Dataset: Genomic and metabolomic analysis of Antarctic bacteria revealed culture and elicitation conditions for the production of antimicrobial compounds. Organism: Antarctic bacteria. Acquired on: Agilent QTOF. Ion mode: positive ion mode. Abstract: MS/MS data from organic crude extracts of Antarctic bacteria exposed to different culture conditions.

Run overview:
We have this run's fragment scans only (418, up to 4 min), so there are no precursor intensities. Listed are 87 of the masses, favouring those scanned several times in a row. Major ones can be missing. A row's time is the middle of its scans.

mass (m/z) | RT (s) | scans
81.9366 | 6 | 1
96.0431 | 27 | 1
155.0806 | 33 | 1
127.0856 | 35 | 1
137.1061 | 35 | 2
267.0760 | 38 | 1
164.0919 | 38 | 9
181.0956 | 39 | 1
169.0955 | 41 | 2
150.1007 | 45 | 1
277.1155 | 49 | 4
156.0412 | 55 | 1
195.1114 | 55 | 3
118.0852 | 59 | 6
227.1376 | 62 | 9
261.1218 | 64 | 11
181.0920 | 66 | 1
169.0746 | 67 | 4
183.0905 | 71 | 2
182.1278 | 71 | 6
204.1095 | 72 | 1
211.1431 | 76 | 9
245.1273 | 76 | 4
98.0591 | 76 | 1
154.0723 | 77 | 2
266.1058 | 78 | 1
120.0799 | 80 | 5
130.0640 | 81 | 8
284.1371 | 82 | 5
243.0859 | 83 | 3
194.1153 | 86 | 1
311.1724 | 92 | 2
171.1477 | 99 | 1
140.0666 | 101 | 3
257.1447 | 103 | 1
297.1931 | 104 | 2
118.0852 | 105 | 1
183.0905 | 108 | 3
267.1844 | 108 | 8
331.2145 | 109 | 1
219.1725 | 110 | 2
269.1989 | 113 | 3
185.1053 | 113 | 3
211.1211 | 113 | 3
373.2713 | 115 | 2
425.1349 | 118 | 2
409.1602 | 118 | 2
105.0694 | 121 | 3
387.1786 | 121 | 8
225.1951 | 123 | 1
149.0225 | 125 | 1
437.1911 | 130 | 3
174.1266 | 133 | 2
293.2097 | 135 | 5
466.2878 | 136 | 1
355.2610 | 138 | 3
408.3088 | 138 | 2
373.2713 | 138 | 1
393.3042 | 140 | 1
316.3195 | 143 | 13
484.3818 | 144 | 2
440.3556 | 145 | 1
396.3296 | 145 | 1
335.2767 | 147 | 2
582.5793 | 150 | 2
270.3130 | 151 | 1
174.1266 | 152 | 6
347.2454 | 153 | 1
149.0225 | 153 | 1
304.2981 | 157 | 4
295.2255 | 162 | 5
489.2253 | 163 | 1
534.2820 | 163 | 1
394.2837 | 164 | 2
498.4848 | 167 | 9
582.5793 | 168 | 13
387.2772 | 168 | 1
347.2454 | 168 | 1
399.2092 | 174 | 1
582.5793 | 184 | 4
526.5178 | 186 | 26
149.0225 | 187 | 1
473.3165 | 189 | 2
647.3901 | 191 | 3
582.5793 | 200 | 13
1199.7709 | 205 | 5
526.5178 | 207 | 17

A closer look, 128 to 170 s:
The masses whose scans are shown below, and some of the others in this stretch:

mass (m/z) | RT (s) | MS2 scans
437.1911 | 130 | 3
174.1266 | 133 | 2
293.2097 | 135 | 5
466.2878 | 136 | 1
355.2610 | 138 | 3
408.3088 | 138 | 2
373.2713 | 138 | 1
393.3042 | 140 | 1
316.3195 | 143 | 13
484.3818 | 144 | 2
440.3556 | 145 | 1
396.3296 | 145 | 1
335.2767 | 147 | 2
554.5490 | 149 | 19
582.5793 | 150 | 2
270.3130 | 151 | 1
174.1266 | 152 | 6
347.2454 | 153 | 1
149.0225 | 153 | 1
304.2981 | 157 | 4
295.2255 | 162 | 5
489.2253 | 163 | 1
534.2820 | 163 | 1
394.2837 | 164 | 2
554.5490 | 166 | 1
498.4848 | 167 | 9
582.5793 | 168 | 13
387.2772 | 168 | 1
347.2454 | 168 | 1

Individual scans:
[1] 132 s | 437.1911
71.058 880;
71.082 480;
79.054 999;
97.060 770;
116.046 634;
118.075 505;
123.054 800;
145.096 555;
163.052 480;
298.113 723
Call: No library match. Formula: undetermined.

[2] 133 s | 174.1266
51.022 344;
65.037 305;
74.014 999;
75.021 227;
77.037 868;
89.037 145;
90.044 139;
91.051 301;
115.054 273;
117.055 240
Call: Ion formula C12H16N+; adduct and structure open.
Assigned peaks:
  51.022 C4H3+ loss of C8H13N
  65.037 C5H5+ loss of C7H11N
  77.037 C6H5+ loss of C6H11N
  115.054 C9H7+ loss of C3H9N

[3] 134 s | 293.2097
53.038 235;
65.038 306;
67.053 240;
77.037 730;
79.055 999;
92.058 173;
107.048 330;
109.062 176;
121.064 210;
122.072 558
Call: C18H29O3+; most likely C18H28O3 as [M+H]+. No structure assigned.
Assigned peaks:
  53.038 C4H5+
  65.038 C5H5+
  67.053 C5H7+
  77.037 C6H5+
  79.055 C6H7+
  107.048 C7H7O+ loss of C11H22O2
  121.064 C8H9O+ loss of C10H20O2

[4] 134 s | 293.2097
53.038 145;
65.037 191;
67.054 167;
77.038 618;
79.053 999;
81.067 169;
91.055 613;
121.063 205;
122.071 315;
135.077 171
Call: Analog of Dihydrotestosterone (CC12CCC3C(CCC4CC(=O)CCC43C)C1CCC2O); mass difference +1.9793, +O -CH2. Formula C18H28O3, [M+H]+. Treat the relationship as a lead only.
Assigned peaks:
  53.038 C4H5+
  65.037 C5H5+
  67.054 C5H7+
  77.038 C6H5+
  79.053 C6H7+
  91.055 C7H7+
  121.063 C8H9O+ loss of C10H20O2

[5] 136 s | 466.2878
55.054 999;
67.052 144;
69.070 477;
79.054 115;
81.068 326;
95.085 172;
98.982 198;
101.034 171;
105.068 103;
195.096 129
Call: Ion formula probably C22H45NO7P+. Likely class: Glycerophospholipids. A better scan would help confirm this.
Assigned peaks:
  55.054 C4H7+
  69.070 C5H9+
  79.054 C6H7+
  81.068 C6H9+
  95.085 C7H11+
  105.068 C8H9+

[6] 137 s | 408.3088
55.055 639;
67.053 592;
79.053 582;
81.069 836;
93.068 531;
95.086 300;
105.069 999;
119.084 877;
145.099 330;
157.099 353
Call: Ion formula C24H42NO4+; adduct and structure open.
Assigned peaks:
  55.055 C4H7+
  67.053 C5H7+
  79.053 C6H7+
  81.069 C6H9+
  93.068 C7H9+
  95.086 C7H11+
  105.069 C8H9+
  119.084 C9H11+
  145.099 C11H13+

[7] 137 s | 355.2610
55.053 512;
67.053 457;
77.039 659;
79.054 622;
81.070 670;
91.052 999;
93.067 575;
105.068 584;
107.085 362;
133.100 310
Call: Ion formula C24H35O2+; adduct and structure open. Another ion of the same compound would help confirm this.
Assigned peaks:
  55.053 C4H7+
  67.053 C5H7+
  77.039 C6H5+
  79.054 C6H7+
  81.070 C6H9+
  91.052 C7H7+
  107.085 C8H11+
  133.100 C10H13+

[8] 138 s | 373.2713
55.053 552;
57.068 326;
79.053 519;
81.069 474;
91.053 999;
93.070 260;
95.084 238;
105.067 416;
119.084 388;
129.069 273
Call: C24H37O3+; most likely C24H36O3 as [M+H]+. No structure assigned. Likely class: Steroids and steroid derivatives.
Assigned peaks:
  55.053 C4H7+
  79.053 C6H7+
  81.069 C6H9+
  91.053 C7H7+
  93.070 C7H9+
  95.084 C7H11+
  119.084 C9H11+
  129.069 C10H9+

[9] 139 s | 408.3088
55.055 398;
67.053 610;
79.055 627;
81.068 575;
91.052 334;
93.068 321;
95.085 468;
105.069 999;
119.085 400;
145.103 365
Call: C24H42NO4+; most likely C24H38O4 as [M+NH4]+. No structure assigned.
Assigned peaks:
  55.055 C4H7+
  67.053 C5H7+
  79.055 C6H7+
  95.085 C7H11+
  105.069 C8H9+
  119.085 C9H11+

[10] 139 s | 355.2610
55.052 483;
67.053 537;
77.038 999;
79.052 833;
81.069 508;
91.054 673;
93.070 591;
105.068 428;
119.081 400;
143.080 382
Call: Ion formula C24H35O2+; adduct and structure open. Another ion of the same compound would help confirm this.
Assigned peaks:
  67.053 C5H7+
  77.038 C6H5+
  79.052 C6H7+
  81.069 C6H9+
  91.054 C7H7+
  93.070 C7H9+
  105.068 C8H9+

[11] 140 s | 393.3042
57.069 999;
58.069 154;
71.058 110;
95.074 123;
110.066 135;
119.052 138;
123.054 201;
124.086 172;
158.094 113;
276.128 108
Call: Ion formula probably C21H42N2NaO3+. Another ion of the same compound would help confirm this.
Assigned peaks:
  57.069 C4H9+
  123.054 C6H7N2O+

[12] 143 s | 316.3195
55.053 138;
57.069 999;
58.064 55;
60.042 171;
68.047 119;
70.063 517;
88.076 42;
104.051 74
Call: Ion formula C19H42NO2+; adduct and structure open. Likely class: Organonitrogen compounds.
Assigned peaks:
  55.053 C4H7+
  57.069 C4H9+
  58.064 C3H8N+
  88.076 C4H10NO+

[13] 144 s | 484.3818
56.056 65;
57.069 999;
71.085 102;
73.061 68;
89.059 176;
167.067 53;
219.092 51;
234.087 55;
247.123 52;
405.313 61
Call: C24H54NO8+; most likely C24H50O8 as [M+NH4]+. No structure assigned. Likely class: Organooxygen compounds.
Assigned peaks:
  57.069 C4H9+
  71.085 C5H11+
  89.059 C4H9O2+
Candidates for C24H50O8 [M+NH4]+, with the chance of each:
  CCCCCCCCCCOCCOCCOCCOCCOCCOCCOCCO (50%)
  CC(C)CCCCCCCOCCOCCOCCOCCOCCOCCOCCO (5%)
  CCCCCCCCOCCOCCOCCOCCOCCOCCOCCOCC (4%)
  something else (41%)

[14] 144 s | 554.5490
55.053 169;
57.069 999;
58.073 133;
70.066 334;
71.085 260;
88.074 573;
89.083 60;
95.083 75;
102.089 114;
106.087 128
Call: Ion formula probably C35H72NO3+.
Assigned peaks:
  55.053 C4H7+
  57.069 C4H9+
  71.085 C5H11+

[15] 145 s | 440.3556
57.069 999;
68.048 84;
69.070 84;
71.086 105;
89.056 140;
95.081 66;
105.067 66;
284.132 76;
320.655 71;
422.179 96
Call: C22H50NO7+; most likely C22H46O7 as [M+NH4]+. No structure assigned. Likely class: Organooxygen compounds. A better scan would help confirm this.
Assigned peaks:
  57.069 C4H9+
  69.070 C5H9+
  71.086 C5H11+
Candidates for C22H46O7 [M+NH4]+, with the chance of each:
  CCCCCCCCCCOCCOCCOCCOCCOCCOCCO (47%)
  CC(C)CCCCCCCOCCOCCOCCOCCOCCOCCO (4%)
  something else (49%)

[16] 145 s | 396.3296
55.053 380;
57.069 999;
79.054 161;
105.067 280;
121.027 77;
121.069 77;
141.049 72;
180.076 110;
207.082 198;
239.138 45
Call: Ion formula probably C20H46NO6+.
Assigned peaks:
  55.053 C4H7+
  57.069 C4H9+
  79.054 C6H7+
Candidates for C20H42O6 [M+NH4]+, with the chance of each:
  CCCCCCOCCOCCOCCOCCOCCOCCCC (6%)
  2-[2-[2-[2-(2-decoxyethoxy)ethoxy]ethoxy]ethoxy]ethanol, CCCCCCCCCCOCCOCCOCCOCCOCCO (5%)
  CCCCC(CC)COCCOCCOCCOCCOCCOCC (in silico) (5%)
  CCCCCCCCOCCOCCOCCOCCOCCOCC (3%)
  something else (81%)

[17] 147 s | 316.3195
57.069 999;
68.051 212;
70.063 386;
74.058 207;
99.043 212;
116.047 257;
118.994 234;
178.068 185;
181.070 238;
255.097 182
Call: Ion formula probably C19H42NO2+. Much of the strong signal is not assigned to this ion.

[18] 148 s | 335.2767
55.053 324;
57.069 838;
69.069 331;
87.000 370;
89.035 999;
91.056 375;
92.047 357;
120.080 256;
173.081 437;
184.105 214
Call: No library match. Formula: undetermined. Fragments with one fitting formula: 120.080 C8H10N+, 69.069 C5H9+, 57.069 C4H9+, 55.053 C4H7+.

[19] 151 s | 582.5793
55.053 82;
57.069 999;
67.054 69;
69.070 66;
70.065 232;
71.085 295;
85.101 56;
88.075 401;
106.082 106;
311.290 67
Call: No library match. Formula candidates: C37H76NO3+, score 0.76. The first would be C37H75NO3 as [M+H]+. Assuming C37H76NO3+: fragment formulas: 88.075 C4H10NO+, 85.101 C6H13+, 71.085 C5H11+, 70.065 C4H8N+, 69.070 C5H9+, 67.054 C5H7+, 57.069 C4H9+, 55.053 C4H7+.

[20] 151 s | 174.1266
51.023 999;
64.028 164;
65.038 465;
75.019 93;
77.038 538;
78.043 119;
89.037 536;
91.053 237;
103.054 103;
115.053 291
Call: Ion formula C12H16N+; adduct and structure open.
Assigned peaks:
  51.023 C4H3+ loss of C8H13N
  65.038 C5H5+ loss of C7H11N
  77.038 C6H5+ loss of C6H11N
  89.037 C7H5+ loss of C5H11N
  91.053 C7H7+ loss of C5H9N
  103.054 C8H7+ loss of C4H9N
  115.053 C9H7+ loss of C3H9N

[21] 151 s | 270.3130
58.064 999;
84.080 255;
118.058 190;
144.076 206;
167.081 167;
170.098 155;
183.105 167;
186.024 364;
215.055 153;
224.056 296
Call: Ion formula probably C18H40N+. A better scan would help confirm this. Much of the strong signal is not assigned to this ion.

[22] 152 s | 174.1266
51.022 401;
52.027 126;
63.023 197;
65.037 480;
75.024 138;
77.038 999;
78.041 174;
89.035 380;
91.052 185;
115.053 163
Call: Ion formula C12H16N+; adduct and structure open.
Assigned peaks:
  51.022 C4H3+ loss of C8H13N
  63.023 C5H3+ loss of C7H13N
  65.037 C5H5+ loss of C7H11N
  77.038 C6H5+ loss of C6H11N
  115.053 C9H7+ loss of C3H9N

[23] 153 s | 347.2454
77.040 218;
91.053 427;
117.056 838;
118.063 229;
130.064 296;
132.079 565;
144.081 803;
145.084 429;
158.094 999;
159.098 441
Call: Ion formula probably C24H31N2+.
Assigned peaks:
  91.053 C7H7+
  130.064 C9H8N+
  132.079 C9H10N+
  144.081 C10H10N+
  158.094 C11H12N+ loss of C13H19N
Candidates for C24H30N2 [M+H]+, with the chance of each:
  CC1=CC(C)(C)Nc2ccc(C3(C)CC(C)(C)Nc4ccccc43)cc21 (16%)
  something else (84%)

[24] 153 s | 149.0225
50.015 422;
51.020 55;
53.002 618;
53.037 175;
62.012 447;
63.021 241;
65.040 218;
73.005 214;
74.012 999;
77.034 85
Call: Ion formula C8H5O3+; adduct and structure open.

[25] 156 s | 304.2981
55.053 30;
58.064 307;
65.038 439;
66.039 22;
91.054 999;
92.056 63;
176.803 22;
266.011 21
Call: Ion formula C21H38N+; adduct and structure open. Likely class: Benzene and substituted derivatives.
Assigned peaks:
  58.064 C3H8N+
  65.038 C5H5+
  91.054 C7H7+

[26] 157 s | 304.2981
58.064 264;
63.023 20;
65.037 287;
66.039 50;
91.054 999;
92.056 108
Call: Benzododecinium, CCCCCCCCCCCC[N+](C)(C)Cc1ccccc1 or a close isomer (C21H38N, [M]+). Likely class: Benzene and substituted derivatives.
Assigned peaks:
  58.064 C3H8N+
  65.037 C5H5+
  91.054 C7H7+

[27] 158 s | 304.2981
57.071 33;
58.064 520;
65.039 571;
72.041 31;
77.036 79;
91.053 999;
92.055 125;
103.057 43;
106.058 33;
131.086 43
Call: [M]+ of C21H38N; probably Benzododecinium, CCCCCCCCCCCC[N+](C)(C)Cc1ccccc1 or a near isomer. Likely class: Benzene and substituted derivatives.
Assigned peaks:
  58.064 C3H8N+
  65.039 C5H5+
  91.053 C7H7+
  131.086 C10H11+

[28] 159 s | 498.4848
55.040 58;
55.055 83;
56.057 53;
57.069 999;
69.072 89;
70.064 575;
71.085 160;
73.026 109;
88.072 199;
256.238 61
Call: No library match. Formula candidates: C31H64NO3+, score 0.58. Assuming C31H64NO3+: assigned ions: 71.085 C5H11+, 70.064 C4H8N+, 57.069 C4H9+, 55.055 C4H7+.

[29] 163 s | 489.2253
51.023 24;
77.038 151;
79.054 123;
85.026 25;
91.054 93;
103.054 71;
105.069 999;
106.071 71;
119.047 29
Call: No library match. Formula: undetermined. Fragments with one fitting formula: 103.054 C8H7+, 91.054 C7H7+, 79.054 C6H7+.

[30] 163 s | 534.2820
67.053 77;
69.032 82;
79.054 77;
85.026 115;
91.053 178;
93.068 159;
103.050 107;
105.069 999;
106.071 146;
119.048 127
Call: Ion formula probably C35H37N2O3+. The selected precursor is its M+1 isotope peak.

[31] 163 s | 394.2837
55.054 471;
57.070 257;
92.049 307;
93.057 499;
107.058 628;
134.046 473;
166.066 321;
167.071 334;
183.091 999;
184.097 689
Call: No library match. Formula: undetermined. Fragments with one fitting formula: 92.049 C6H6N+, 57.070 C4H9+, 55.054 C4H7+.

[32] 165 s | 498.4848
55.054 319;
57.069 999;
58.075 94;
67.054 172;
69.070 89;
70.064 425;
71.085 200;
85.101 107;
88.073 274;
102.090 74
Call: Ion formula C31H64NO3+; adduct and structure open.
Assigned peaks:
  55.054 C4H7+
  57.069 C4H9+
  67.054 C5H7+
  69.070 C5H9+
  71.085 C5H11+
  85.101 C6H13+

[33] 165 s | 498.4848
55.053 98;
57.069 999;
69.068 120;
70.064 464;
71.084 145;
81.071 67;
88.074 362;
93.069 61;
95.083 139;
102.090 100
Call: Ion formula C31H64NO3+; adduct and structure open.
Assigned peaks:
  55.053 C4H7+
  57.069 C4H9+
  69.068 C5H9+
  71.084 C5H11+
  81.071 C6H9+
  93.069 C7H9+

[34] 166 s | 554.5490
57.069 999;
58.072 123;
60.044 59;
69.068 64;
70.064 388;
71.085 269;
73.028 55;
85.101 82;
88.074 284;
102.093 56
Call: Ion formula probably C35H72NO3+.
Assigned peaks:
  57.069 C4H9+
  71.085 C5H11+
  73.028 C3H5O2+
  85.101 C6H13+

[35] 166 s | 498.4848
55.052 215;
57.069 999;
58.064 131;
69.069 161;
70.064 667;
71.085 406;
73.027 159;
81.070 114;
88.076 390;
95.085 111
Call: Ion formula C31H64NO3+; adduct and structure open.
Assigned peaks:
  57.069 C4H9+
  69.069 C5H9+
  71.085 C5H11+
  73.027 C3H5O2+
  81.070 C6H9+
  95.085 C7H11+

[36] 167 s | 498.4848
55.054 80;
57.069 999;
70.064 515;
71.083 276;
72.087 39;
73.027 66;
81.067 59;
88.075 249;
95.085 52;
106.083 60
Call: Ion formula C31H64NO3+; adduct and structure open.
Assigned peaks:
  55.054 C4H7+
  57.069 C4H9+
  73.027 C3H5O2+
  95.085 C7H11+

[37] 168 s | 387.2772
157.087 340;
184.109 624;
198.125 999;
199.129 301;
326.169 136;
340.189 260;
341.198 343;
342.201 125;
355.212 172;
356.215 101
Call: Ion formula probably C27H35N2+. Much of the strong signal is not assigned to this ion.

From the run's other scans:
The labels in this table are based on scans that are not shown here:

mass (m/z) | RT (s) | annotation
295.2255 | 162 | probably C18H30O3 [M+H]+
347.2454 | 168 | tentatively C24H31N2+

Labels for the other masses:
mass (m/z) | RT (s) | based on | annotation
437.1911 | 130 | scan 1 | unassigned
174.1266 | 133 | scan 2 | C12H16N+
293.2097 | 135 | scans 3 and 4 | probably C18H28O3 [M+H]+
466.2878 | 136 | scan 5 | tentatively C22H45NO7P+
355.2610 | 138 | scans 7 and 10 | probably C24H35O2+
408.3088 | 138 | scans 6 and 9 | probably C24H38O4 [M+NH4]+
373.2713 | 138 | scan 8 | probably C24H36O3 [M+H]+
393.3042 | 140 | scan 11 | tentatively C21H42N2NaO3+
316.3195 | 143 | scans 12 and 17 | C19H42NO2+
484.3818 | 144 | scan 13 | probably C24H50O8 [M+NH4]+
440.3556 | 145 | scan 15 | probably C22H46O7 [M+NH4]+
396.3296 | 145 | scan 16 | tentatively C20H46NO6+
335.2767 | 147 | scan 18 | unassigned
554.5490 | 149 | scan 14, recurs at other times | tentatively C35H72NO3+ (perhaps background, or a peak's tail)
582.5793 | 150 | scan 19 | unassigned
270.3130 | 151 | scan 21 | tentatively C18H40N+ (the spectrum may be mixed)
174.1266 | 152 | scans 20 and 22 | C12H16N+
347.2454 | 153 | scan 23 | tentatively C24H31N2+
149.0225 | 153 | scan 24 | probably C8H5O3+
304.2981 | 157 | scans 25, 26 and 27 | Benzododecinium or an isomer, C21H38N [M]+, usually a lab contaminant
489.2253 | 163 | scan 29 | unassigned
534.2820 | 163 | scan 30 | perhaps an isotope peak of C35H37N2O3+
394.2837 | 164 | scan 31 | unassigned
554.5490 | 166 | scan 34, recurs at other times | tentatively C35H72NO3+ (perhaps background, or a peak's tail)
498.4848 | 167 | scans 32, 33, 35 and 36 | C31H64NO3+
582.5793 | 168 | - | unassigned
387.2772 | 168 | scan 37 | tentatively C27H35N2+ (the spectrum may be mixed)